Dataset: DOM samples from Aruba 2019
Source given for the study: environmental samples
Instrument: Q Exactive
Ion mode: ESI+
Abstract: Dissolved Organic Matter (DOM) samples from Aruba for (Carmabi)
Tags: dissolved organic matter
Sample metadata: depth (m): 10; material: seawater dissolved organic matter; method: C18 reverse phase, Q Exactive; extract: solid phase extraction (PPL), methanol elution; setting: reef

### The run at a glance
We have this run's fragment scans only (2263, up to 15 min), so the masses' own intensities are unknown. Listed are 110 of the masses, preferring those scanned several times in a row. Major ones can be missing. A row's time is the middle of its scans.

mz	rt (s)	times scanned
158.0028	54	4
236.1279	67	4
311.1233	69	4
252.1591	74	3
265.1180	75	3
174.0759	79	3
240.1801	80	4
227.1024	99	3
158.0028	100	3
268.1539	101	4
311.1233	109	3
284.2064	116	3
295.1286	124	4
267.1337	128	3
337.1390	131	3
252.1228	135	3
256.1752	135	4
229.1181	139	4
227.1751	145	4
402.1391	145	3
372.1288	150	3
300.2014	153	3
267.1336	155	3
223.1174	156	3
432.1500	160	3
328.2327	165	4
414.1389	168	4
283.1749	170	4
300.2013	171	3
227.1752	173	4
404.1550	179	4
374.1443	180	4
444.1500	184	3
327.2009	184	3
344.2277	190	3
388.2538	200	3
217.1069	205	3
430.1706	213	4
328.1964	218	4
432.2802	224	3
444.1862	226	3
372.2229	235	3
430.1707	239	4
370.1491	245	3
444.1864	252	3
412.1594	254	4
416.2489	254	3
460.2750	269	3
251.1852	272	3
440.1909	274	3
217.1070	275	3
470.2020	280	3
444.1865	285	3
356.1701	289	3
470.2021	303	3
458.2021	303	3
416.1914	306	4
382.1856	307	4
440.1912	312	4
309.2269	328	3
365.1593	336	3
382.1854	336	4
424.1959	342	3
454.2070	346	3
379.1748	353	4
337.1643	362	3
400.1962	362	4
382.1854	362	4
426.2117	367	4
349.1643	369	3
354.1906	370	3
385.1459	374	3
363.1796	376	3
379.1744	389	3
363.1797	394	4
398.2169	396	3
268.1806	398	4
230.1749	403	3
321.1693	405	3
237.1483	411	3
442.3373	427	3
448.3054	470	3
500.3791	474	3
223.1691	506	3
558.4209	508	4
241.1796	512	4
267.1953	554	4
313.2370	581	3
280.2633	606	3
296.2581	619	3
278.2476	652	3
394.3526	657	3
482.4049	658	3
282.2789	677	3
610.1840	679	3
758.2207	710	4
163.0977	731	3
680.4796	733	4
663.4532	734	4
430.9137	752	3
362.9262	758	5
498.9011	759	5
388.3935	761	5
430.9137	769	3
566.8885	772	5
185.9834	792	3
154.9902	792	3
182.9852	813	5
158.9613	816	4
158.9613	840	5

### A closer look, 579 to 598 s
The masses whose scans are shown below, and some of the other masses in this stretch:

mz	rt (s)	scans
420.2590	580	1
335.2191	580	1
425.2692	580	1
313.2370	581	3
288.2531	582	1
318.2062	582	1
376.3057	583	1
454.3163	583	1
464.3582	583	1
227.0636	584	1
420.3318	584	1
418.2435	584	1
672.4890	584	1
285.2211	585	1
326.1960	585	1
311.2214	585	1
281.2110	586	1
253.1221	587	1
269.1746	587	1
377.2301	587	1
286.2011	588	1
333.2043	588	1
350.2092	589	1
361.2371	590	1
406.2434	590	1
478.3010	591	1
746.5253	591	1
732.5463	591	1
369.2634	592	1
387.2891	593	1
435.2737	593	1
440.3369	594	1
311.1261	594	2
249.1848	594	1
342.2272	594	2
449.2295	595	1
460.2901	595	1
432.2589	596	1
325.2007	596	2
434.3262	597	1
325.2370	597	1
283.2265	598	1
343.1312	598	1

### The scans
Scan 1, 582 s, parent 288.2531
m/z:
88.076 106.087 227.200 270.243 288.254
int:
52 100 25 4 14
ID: [M+H]+ of C16H33NO3: Lauryl diethanolamide, CCCCCCCCCCCC(=O)N(CCO)CCO, or an isomer much like it. (p = 0.99). Likely class: Fatty Acyls.
Peak formulas, by exact mass: m/z 88.076 C4H10NO+ | m/z 106.087 C4H12NO2+ (C12H22O lost) | m/z 227.200 C14H27O2+ (C2H7NO lost) | m/z 288.254 C16H34NO3+ precursor

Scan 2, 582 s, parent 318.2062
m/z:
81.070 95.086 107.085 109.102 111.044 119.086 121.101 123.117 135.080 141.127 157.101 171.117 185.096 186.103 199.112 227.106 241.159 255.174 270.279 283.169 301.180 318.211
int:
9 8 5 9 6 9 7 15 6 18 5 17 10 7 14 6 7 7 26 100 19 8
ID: Composition C19H28NO3+; not identified further. (p = 1.00).
Peak formulas, by exact mass: m/z 81.070 C6H9+ | m/z 95.086 C7H11+ | m/z 107.085 C8H11+ | m/z 109.102 C8H13+ | m/z 111.044 C6H7O2+ | m/z 119.086 C9H11+ (C10H17NO3 lost) | m/z 121.101 C9H13+ (C10H15NO3 lost) | m/z 123.117 C9H15+ (C10H13NO3 lost) | m/z 135.080 C9H11O+ (C10H17NO2 lost) | m/z 141.127 C9H17O+ (C10H11NO2 lost) | m/z 157.101 C12H13+ (C7H15NO3 lost) | m/z 171.117 C13H15+ (C6H13NO3 lost) | m/z 185.096 C13H13O+ (C6H15NO2 lost) | m/z 199.112 C14H15O+ (C5H13NO2 lost) | m/z 241.159 C17H21O+ (C2H7NO2 lost) | m/z 283.169 C19H23O2+ (H2O + NH3 lost) | m/z 301.180 C19H25O3+ (NH3 lost)

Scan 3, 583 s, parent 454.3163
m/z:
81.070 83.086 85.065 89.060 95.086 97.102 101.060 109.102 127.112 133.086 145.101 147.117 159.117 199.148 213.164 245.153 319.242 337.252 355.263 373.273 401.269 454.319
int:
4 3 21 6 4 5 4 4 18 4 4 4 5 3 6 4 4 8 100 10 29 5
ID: Composition C25H44NO6+; not identified further. (p = 0.99).
Peak formulas, by exact mass: m/z 85.065 C5H9O+ | m/z 95.086 C7H11+ | m/z 97.102 C7H13+ | m/z 127.112 C8H15O+ | m/z 159.117 C12H15+ | m/z 213.164 C16H21+ | m/z 245.153 C16H21O2+ | m/z 319.242 C24H31+ | m/z 355.263 C24H35O2+ | m/z 373.273 C24H37O3+ | m/z 401.269 C25H37O4+ (2 H2O + NH3 lost) | m/z 454.319 C25H44NO6+ precursor

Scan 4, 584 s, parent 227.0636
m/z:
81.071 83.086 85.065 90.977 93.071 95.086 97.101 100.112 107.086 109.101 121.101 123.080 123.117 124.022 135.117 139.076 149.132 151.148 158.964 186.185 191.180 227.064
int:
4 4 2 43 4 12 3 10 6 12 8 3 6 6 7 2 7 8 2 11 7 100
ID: No formula scored well. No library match.

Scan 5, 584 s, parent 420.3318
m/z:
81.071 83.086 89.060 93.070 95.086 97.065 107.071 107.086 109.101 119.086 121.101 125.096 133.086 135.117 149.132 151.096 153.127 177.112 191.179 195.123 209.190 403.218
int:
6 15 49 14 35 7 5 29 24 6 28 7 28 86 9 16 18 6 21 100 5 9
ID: Likely formula C22H42O6 ([M+NH4]+, ion C22H46NO6+). (p = 0.90).
Peak formulas, by exact mass: m/z 81.071 C6H9+ | m/z 83.086 C6H11+ | m/z 93.070 C7H9+ | m/z 95.086 C7H11+ | m/z 97.065 C6H9O+ | m/z 107.071 C4H11O3+ | m/z 107.086 C8H11+ | m/z 109.101 C8H13+ | m/z 119.086 C9H11+ | m/z 121.101 C9H13+ | m/z 125.096 C8H13O+ | m/z 135.117 C10H15+ | m/z 149.132 C11H17+ | m/z 151.096 C6H15O4+ | m/z 153.127 C10H17O+ | m/z 191.179 C14H23+ | m/z 195.123 C8H19O5+ | m/z 209.190 C14H25O+

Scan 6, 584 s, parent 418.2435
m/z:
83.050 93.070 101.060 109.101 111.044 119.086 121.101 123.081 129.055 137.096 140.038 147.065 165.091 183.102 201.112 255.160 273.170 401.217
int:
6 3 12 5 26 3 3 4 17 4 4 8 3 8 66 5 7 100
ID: Composition C20H36NO8+; not identified further. (p = 1.00).
Peak formulas, by exact mass: m/z 83.050 C5H7O+ | m/z 101.060 C5H9O2+ | m/z 109.101 C8H13+ | m/z 111.044 C6H7O2+ | m/z 129.055 C6H9O3+ | m/z 147.065 C6H11O4+ | m/z 183.102 C10H15O3+ | m/z 201.112 C10H17O4+ | m/z 255.160 C14H23O4+ (C6H13NO4 lost) | m/z 273.170 C14H25O5+ (C6H11NO3 lost) | m/z 401.217 C20H33O8+ (NH3 lost)

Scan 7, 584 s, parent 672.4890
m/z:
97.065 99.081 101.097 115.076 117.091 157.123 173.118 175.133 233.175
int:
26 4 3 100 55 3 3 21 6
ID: Likely formula C33H66O12 ([M+NH4]+, ion C33H70NO12+). (p = 0.85).
Chance of each structure for C33H66O12 [M+NH4]+: CC(O)COC(C)COC(C)COC(C)COC(C)COC(C)COC(C)COC(C)COC(C)COC(C)COCC1CO1 (in silico) (13%) | not listed (87%)
Peak formulas, by exact mass: m/z 97.065 C6H9O+ | m/z 115.076 C6H11O2+ | m/z 117.091 C6H13O2+ | m/z 175.133 C9H19O3+ | m/z 233.175 C12H25O4+

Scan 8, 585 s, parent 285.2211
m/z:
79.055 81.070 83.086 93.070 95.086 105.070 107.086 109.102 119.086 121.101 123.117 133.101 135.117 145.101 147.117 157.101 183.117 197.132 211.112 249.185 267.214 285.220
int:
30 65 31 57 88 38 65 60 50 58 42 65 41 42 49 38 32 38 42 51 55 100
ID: Ranked ion formulas (unconfirmed): C20H29O+ 0.92. If C20H29O+: fragments: 197.132 C15H17+, 183.117 C14H15+, 157.101 C12H13+, 147.117 C11H15+, 145.101 C11H13+, 135.117 C10H15+, 133.101 C10H13+, 123.117 C9H15+, 121.101 C9H13+, 119.086 C9H11+, 109.102 C8H13+, 107.086 C8H11+, 105.070 C8H9+, 95.086 C7H11+, 93.070 C7H9+, 83.086 C6H11+, 81.070 C6H9+, 79.055 C6H7+. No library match.

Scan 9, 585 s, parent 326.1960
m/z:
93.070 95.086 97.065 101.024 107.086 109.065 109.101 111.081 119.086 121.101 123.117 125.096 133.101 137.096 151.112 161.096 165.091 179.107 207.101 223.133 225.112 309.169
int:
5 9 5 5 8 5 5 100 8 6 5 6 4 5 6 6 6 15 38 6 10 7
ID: Ion formula probably C17H28NO5+. (p = 0.88).
Peak formulas, by exact mass: m/z 93.070 C7H9+ | m/z 95.086 C7H11+ | m/z 97.065 C6H9O+ | m/z 101.024 C4H5O3+ | m/z 107.086 C8H11+ | m/z 109.065 C7H9O+ | m/z 109.101 C8H13+ | m/z 111.081 C7H11O+ | m/z 119.086 C9H11+ | m/z 121.101 C9H13+ | m/z 123.117 C9H15+ | m/z 125.096 C8H13O+ | m/z 133.101 C10H13+ (C7H15NO5 lost) | m/z 137.096 C9H13O+ (C8H15NO4 lost) | m/z 151.112 C10H15O+ (C7H13NO4 lost) | m/z 161.096 C11H13O+ (C6H15NO4 lost) | m/z 165.091 C10H13O2+ (C7H15NO3 lost) | m/z 179.107 C11H15O2+ (C6H13NO3 lost) | m/z 207.101 C12H15O3+ (C5H13NO2 lost) | m/z 223.133 C13H19O3+ (C4H9NO2 lost) | m/z 225.112 C12H17O4+ (C5H11NO lost) | m/z 309.169 C17H25O5+ (NH3 lost)

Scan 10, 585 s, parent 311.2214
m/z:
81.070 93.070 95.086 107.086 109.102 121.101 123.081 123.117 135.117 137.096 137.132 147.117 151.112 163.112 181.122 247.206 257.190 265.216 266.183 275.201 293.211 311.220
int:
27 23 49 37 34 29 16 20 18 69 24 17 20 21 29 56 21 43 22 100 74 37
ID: Composition C18H31O4+; not identified further. (p = 1.00).
Peak formulas, by exact mass: m/z 81.070 C6H9+ | m/z 93.070 C7H9+ | m/z 95.086 C7H11+ | m/z 107.086 C8H11+ | m/z 109.102 C8H13+ | m/z 121.101 C9H13+ (C9H18O4 lost) | m/z 123.081 C8H11O+ (C10H20O3 lost) | m/z 123.117 C9H15+ (C9H16O4 lost) | m/z 135.117 C10H15+ (C8H16O4 lost) | m/z 137.096 C9H13O+ (C9H18O3 lost) | m/z 137.132 C10H17+ (C8H14O4 lost) | m/z 147.117 C11H15+ (C7H16O4 lost) | m/z 151.112 C10H15O+ (C8H16O3 lost) | m/z 163.112 C11H15O+ (C7H16O3 lost) | m/z 181.122 C11H17O2+ (C7H14O2 lost) | m/z 247.206 C17H27O+ (CH2O2 + H2O lost) | m/z 257.190 C18H25O+ (3 H2O lost) | m/z 265.216 C17H29O2+ (CH2O2 lost) | m/z 275.201 C18H27O2+ (2 H2O lost) | m/z 293.211 C18H29O3+ (H2O lost) | m/z 311.220 C18H31O4+ precursor

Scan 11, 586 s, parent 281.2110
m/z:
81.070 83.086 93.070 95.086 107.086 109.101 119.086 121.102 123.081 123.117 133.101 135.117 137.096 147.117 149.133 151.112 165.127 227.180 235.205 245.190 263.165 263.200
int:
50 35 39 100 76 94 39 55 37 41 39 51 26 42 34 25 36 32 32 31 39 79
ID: Composition C17H29O3+; not identified further. (p = 1.00).
Peak formulas, by exact mass: m/z 81.070 C6H9+ | m/z 83.086 C6H11+ (C11H18O3 lost) | m/z 93.070 C7H9+ (C10H20O3 lost) | m/z 95.086 C7H11+ (C10H18O3 lost) | m/z 107.086 C8H11+ (C9H18O3 lost) | m/z 109.101 C8H13+ (C9H16O3 lost) | m/z 119.086 C9H11+ (C8H18O3 lost) | m/z 121.102 C9H13+ (C8H16O3 lost) | m/z 123.081 C8H11O+ (C9H18O2 lost) | m/z 123.117 C9H15+ (C8H14O3 lost) | m/z 133.101 C10H13+ (C7H16O3 lost) | m/z 135.117 C10H15+ (C7H14O3 lost) | m/z 137.096 C9H13O+ (C8H16O2 lost) | m/z 147.117 C11H15+ (C6H14O3 lost) | m/z 149.133 C11H17+ (C6H12O3 lost) | m/z 151.112 C10H15O+ (C7H14O2 lost) | m/z 165.127 C11H17O+ (C6H12O2 lost) | m/z 227.180 C17H23+ (3 H2O lost) | m/z 235.205 C16H27O+ (CH2O2 lost) | m/z 245.190 C17H25O+ (2 H2O lost) | m/z 263.200 C17H27O2+ (H2O lost)

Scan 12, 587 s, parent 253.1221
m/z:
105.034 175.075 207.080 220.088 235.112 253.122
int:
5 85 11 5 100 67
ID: Likely formula C17H16O2 ([M+H]+, ion C17H17O2+). (p = 0.99).
Peak formulas, by exact mass: m/z 105.034 C7H5O+ (C10H12O lost) | m/z 175.075 C11H11O2+ (C6H6 lost) | m/z 207.080 C15H11O+ (C2H6O lost) | m/z 235.112 C17H15O+ (H2O lost) | m/z 253.122 C17H17O2+ precursor

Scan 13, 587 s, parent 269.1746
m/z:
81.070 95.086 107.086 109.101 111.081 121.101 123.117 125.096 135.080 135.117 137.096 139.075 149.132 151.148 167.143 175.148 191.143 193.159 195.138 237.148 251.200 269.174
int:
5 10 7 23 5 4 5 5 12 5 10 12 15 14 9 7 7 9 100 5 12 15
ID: Likely formula C15H24O4 ([M+H]+, ion C15H25O4+). (p = 0.91).
Peak formulas, by exact mass: m/z 81.070 C6H9+ (C9H16O4 lost) | m/z 95.086 C7H11+ (C8H14O4 lost) | m/z 107.086 C8H11+ (C7H14O4 lost) | m/z 109.101 C8H13+ (C7H12O4 lost) | m/z 111.081 C7H11O+ (C8H14O3 lost) | m/z 121.101 C9H13+ (C6H12O4 lost) | m/z 123.117 C9H15+ (C6H10O4 lost) | m/z 125.096 C8H13O+ (C7H12O3 lost) | m/z 135.080 C9H11O+ (C6H14O3 lost) | m/z 135.117 C10H15+ (C5H10O4 lost) | m/z 137.096 C9H13O+ (C6H12O3 lost) | m/z 139.075 C8H11O2+ (C7H14O2 lost) | m/z 149.132 C11H17+ (C4H8O4 lost) | m/z 151.148 C11H19+ (C4H6O4 lost) | m/z 167.143 C11H19O+ (C4H6O3 lost) | m/z 175.148 C13H19+ (C2H6O4 lost) | m/z 191.143 C13H19O+ (C2H6O3 lost) | m/z 193.159 C13H21O+ (C2H4O3 lost) | m/z 195.138 C12H19O2+ (C3H6O2 lost) | m/z 237.148 C14H21O3+ (CH4O lost) | m/z 269.174 C15H25O4+ precursor

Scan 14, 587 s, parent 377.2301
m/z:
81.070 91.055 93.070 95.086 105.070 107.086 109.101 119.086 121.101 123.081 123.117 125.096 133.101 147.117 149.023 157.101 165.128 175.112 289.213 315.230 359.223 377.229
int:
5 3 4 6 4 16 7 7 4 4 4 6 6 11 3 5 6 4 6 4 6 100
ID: Low-mass fragments fit 165.128 C11H17O+, 157.101 C12H13+, 147.117 C11H15+, 133.101 C10H13+, 125.096 C8H13O+, 123.117 C9H15+, 123.081 C8H11O+, 121.101 C9H13+, 119.086 C9H11+, 109.101 C8H13+, 107.086 C8H11+, 105.070 C8H9+, 95.086 C7H11+, 93.070 C7H9+, 91.055 C7H7+, 81.070 C6H9+. No formula scored well. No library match.

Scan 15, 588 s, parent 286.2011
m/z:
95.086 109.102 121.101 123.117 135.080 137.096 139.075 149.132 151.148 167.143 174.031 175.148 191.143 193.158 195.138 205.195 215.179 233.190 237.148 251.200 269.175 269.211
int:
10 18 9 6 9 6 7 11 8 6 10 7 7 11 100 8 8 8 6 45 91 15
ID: Appears at about the same time as scan 13, and together they fit one molecule, C15H24O4, as [M+H]+ there and [M+NH4]+ here. So this ion is probably C15H28NO4+.
Peak formulas, by exact mass: m/z 95.086 C7H11+ (C8H17NO4 lost) | m/z 109.102 C8H13+ (C7H15NO4 lost) | m/z 121.101 C9H13+ (C6H15NO4 lost) | m/z 123.117 C9H15+ (C6H13NO4 lost) | m/z 135.080 C9H11O+ | m/z 137.096 C9H13O+ (C6H15NO3 lost) | m/z 139.075 C8H11O2+ (C7H17NO2 lost) | m/z 149.132 C11H17+ (C4H11NO4 lost) | m/z 151.148 C11H19+ (C4H9NO4 lost) | m/z 167.143 C11H19O+ (C4H9NO3 lost) | m/z 175.148 C13H19+ | m/z 191.143 C13H19O+ | m/z 193.158 C13H21O+ (C2H7NO3 lost) | m/z 195.138 C12H19O2+ (C3H9NO2 lost) | m/z 237.148 C14H21O3+ | m/z 269.175 C15H25O4+ (NH3 lost)

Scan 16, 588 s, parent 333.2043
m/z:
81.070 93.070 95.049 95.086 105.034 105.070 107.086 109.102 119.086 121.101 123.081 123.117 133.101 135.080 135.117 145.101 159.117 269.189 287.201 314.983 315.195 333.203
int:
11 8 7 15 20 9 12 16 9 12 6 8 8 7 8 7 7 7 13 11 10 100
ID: Mass differences fit H2O to 315.195, CH2O2 + H2O to 269.189. Low-mass fragments fit 159.117 C12H15+, 135.117 C10H15+, 135.080 C9H11O+, 133.101 C10H13+, 123.117 C9H15+, 123.081 C8H11O+, 121.101 C9H13+, 119.086 C9H11+, 109.102 C8H13+, 107.086 C8H11+, 105.070 C8H9+, 95.086 C7H11+, 95.049 C6H7O+, 93.070 C7H9+, 81.070 C6H9+. No formula scored well. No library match.

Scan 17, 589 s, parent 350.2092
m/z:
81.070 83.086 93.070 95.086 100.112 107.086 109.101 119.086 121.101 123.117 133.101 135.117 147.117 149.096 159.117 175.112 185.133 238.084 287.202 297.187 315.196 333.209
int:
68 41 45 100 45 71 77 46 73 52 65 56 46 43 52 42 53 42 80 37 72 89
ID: Ion formula probably C18H33KNO3+. This ion alone may not settle the call. (p = 0.52).
Peak formulas, by exact mass: m/z 81.070 C6H9+ | m/z 83.086 C6H11+ | m/z 93.070 C7H9+ | m/z 95.086 C7H11+ | m/z 100.112 C6H14N+ | m/z 107.086 C8H11+ | m/z 109.101 C8H13+ | m/z 119.086 C9H11+ | m/z 121.101 C9H13+ | m/z 123.117 C9H15+ | m/z 133.101 C10H13+ | m/z 135.117 C10H15+ | m/z 147.117 C11H15+ | m/z 149.096 C10H13O+ | m/z 159.117 C12H15+ | m/z 175.112 C12H15O+ | m/z 185.133 C14H17+ | m/z 238.084 C10H17KNO3+ (C8H16 lost) | m/z 297.187 C18H28KN+• | m/z 315.196 C18H30KNO+•

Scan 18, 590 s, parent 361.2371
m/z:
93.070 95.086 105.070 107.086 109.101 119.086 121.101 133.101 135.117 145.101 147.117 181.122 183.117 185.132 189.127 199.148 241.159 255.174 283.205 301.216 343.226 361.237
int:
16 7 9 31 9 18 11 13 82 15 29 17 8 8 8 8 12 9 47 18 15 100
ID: Composition C22H33O4+; not identified further. (p = 1.00).
Peak formulas, by exact mass: m/z 93.070 C7H9+ | m/z 95.086 C7H11+ | m/z 105.070 C8H9+ | m/z 107.086 C8H11+ | m/z 109.101 C8H13+ | m/z 119.086 C9H11+ | m/z 121.101 C9H13+ | m/z 133.101 C10H13+ | m/z 135.117 C10H15+ | m/z 145.101 C11H13+ | m/z 147.117 C11H15+ | m/z 181.122 C11H17O2+ (C11H16O2 lost) | m/z 183.117 C14H15+ (C8H18O4 lost) | m/z 185.132 C14H17+ (C8H16O4 lost) | m/z 189.127 C13H17O+ (C9H16O3 lost) | m/z 199.148 C15H19+ (C7H14O4 lost) | m/z 241.159 C17H21O+ (C5H12O3 lost) | m/z 255.174 C18H23O+ (C4H10O3 lost) | m/z 283.205 C20H27O+ (C2H6O3 lost) | m/z 301.216 C20H29O2+ (C2H4O2 lost) | m/z 343.226 C22H31O3+ (H2O lost) | m/z 361.237 C22H33O4+ precursor

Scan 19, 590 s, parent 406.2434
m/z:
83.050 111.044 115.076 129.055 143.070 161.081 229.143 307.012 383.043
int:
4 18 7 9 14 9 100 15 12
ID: Likely formula C19H32O8 ([M+NH4]+, ion C19H36NO8+). (p = 0.96).
Chance of each structure for C19H32O8 [M+NH4]+: COC(=O)CCCCC(=O)OCC(C)(C)COC(=O)CCCCC(=O)OC (in silico) (12%) | not listed (88%)
Peak formulas, by exact mass: m/z 111.044 C6H7O2+ | m/z 115.076 C6H11O2+ | m/z 129.055 C6H9O3+ | m/z 143.070 C7H11O3+ | m/z 161.081 C7H13O4+ | m/z 229.143 C12H21O4+ (C7H15NO4 lost)

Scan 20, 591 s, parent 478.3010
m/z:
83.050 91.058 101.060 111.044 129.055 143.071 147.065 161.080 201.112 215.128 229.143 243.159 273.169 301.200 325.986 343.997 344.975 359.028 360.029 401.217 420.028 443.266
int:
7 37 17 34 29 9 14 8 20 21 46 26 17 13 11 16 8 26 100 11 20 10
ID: Composition C23H44NO9+; not identified further. This scan alone may not settle the call.

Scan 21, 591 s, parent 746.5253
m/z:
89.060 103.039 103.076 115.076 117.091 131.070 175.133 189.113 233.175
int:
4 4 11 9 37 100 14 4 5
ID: Likely formula C36H72O14 ([M+NH4]+, ion C36H76NO14+). (p = 0.73).
Chance of each structure for C36H72O14 [M+NH4]+: CC(O)COC(C)COC(C)COC(C)COC(C)COC(C)COC(C)COC(C)COC(C)COC(C)COC(C)COC(C)C(=O)O (in silico) (10%) | CC(O)COC(C)COC(C)COC(C)COC(C)COC(C)COC(C)COC(C)COC(C)COC(C)COC(C)COCCC(=O)O (5%) | not listed (85%)
Peak formulas, by exact mass: m/z 103.039 C4H7O3+ | m/z 103.076 C5H11O2+ | m/z 115.076 C6H11O2+ | m/z 117.091 C6H13O2+ | m/z 131.070 C6H11O3+ | m/z 175.133 C9H19O3+ | m/z 233.175 C12H25O4+

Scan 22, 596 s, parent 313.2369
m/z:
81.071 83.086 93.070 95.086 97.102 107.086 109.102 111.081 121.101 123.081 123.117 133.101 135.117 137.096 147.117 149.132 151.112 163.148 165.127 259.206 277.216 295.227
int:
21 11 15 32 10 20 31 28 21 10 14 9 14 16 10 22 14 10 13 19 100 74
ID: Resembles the [M+H-H2O]+ spectrum of FA 18:2;O3 (m/z 311.2217); the precursor differs by +H2. 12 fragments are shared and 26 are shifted. Ion formula C18H33O4+. Probably two more hydrogens (a reduced form); the site is not known. The formula is firmer than the structure.
Peak formulas, by exact mass: m/z 81.071 C6H9+ | m/z 83.086 C6H11+ | m/z 93.070 C7H9+ | m/z 95.086 C7H11+ | m/z 97.102 C7H13+ | m/z 107.086 C8H11+ | m/z 109.102 C8H13+ | m/z 111.081 C7H11O+ | m/z 121.101 C9H13+ (C9H20O4 lost) | m/z 123.081 C8H11O+ (C10H22O3 lost) | m/z 123.117 C9H15+ (C9H18O4 lost) | m/z 133.101 C10H13+ | m/z 135.117 C10H15+ (C8H18O4 lost) | m/z 137.096 C9H13O+ (C9H20O3 lost) | m/z 147.117 C11H15+ | m/z 149.132 C11H17+ (C7H16O4 lost) | m/z 151.112 C10H15O+ (C8H18O3 lost) | m/z 163.148 C12H19+ (C6H14O4 lost) | m/z 165.127 C11H17O+ (C7H16O3 lost) | m/z 259.206 C18H27O+ (3 H2O lost) | m/z 277.216 C18H29O2+ (2 H2O lost) | m/z 295.227 C18H31O3+ (H2O lost)

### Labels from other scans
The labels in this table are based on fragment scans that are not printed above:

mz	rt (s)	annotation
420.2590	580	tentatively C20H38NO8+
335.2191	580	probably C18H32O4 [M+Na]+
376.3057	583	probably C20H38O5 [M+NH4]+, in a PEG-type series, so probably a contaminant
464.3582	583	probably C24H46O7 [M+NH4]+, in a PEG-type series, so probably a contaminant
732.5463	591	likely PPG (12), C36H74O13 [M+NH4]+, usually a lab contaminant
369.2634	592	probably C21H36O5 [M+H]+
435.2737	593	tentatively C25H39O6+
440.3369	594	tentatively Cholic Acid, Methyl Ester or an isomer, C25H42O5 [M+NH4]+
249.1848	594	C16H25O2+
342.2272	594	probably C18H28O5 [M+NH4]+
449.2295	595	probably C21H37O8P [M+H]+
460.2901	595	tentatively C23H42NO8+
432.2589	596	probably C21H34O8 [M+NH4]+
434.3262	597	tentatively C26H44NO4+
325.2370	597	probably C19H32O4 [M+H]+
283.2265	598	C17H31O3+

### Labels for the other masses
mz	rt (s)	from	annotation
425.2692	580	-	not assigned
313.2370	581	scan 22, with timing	probably [M+H]+ of the molecule that gives 335.2191 (C18H32O4)
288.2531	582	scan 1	Lauryl diethanolamide or an isomer, C16H33NO3 [M+H]+, usually a lab contaminant
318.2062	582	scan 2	C19H28NO3+
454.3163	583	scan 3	C25H44NO6+
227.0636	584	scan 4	not assigned
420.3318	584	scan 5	probably C22H42O6 [M+NH4]+, in a PEG-type series, so probably a contaminant
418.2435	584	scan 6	C20H36NO8+
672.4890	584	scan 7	probably C33H66O12 [M+NH4]+
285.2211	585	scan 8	not assigned
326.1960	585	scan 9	tentatively C17H28NO5+
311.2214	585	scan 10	C18H31O4+
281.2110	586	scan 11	C17H29O3+
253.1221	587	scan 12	probably C17H16O2 [M+H]+
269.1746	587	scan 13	probably C15H24O4 [M+H]+
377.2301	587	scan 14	not assigned
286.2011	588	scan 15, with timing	probably [M+NH4]+ of the molecule that gives 269.1746 (C15H24O4)
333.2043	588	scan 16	not assigned
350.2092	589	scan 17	tentatively C18H33KNO3+
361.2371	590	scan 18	C22H33O4+
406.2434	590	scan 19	probably C19H32O8 [M+NH4]+
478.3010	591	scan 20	probably C23H44NO9+
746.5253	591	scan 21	probably C36H72O14 [M+NH4]+
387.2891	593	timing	probably [M+H-2H2O]+ of the molecule that gives 440.3369 (tentatively Cholic Acid, Methyl Ester or an isomer)
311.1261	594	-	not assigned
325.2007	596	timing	probably [M+H]+ of the molecule that gives 342.2272 (C18H28O5)
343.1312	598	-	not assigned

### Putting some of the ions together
- At 580 s, 2 masses probably come from one molecule, C18H32O4: 335.2191 [M+Na]+ and 313.2370 [M+H]+.
- At 587 s, 2 masses probably come from one molecule, C15H24O4: 269.1746 [M+H]+ and 286.2011 [M+NH4]+.
- At 594 s, 2 masses probably come from one molecule, tentatively Cholic Acid, Methyl Ester or an isomer (C25H42O5): 440.3369 [M+NH4]+ and 387.2891 [M+H-2H2O]+.
- At 594 s, 2 masses probably come from one molecule, C18H28O5: 342.2272 [M+NH4]+ and 325.2007 [M+H]+.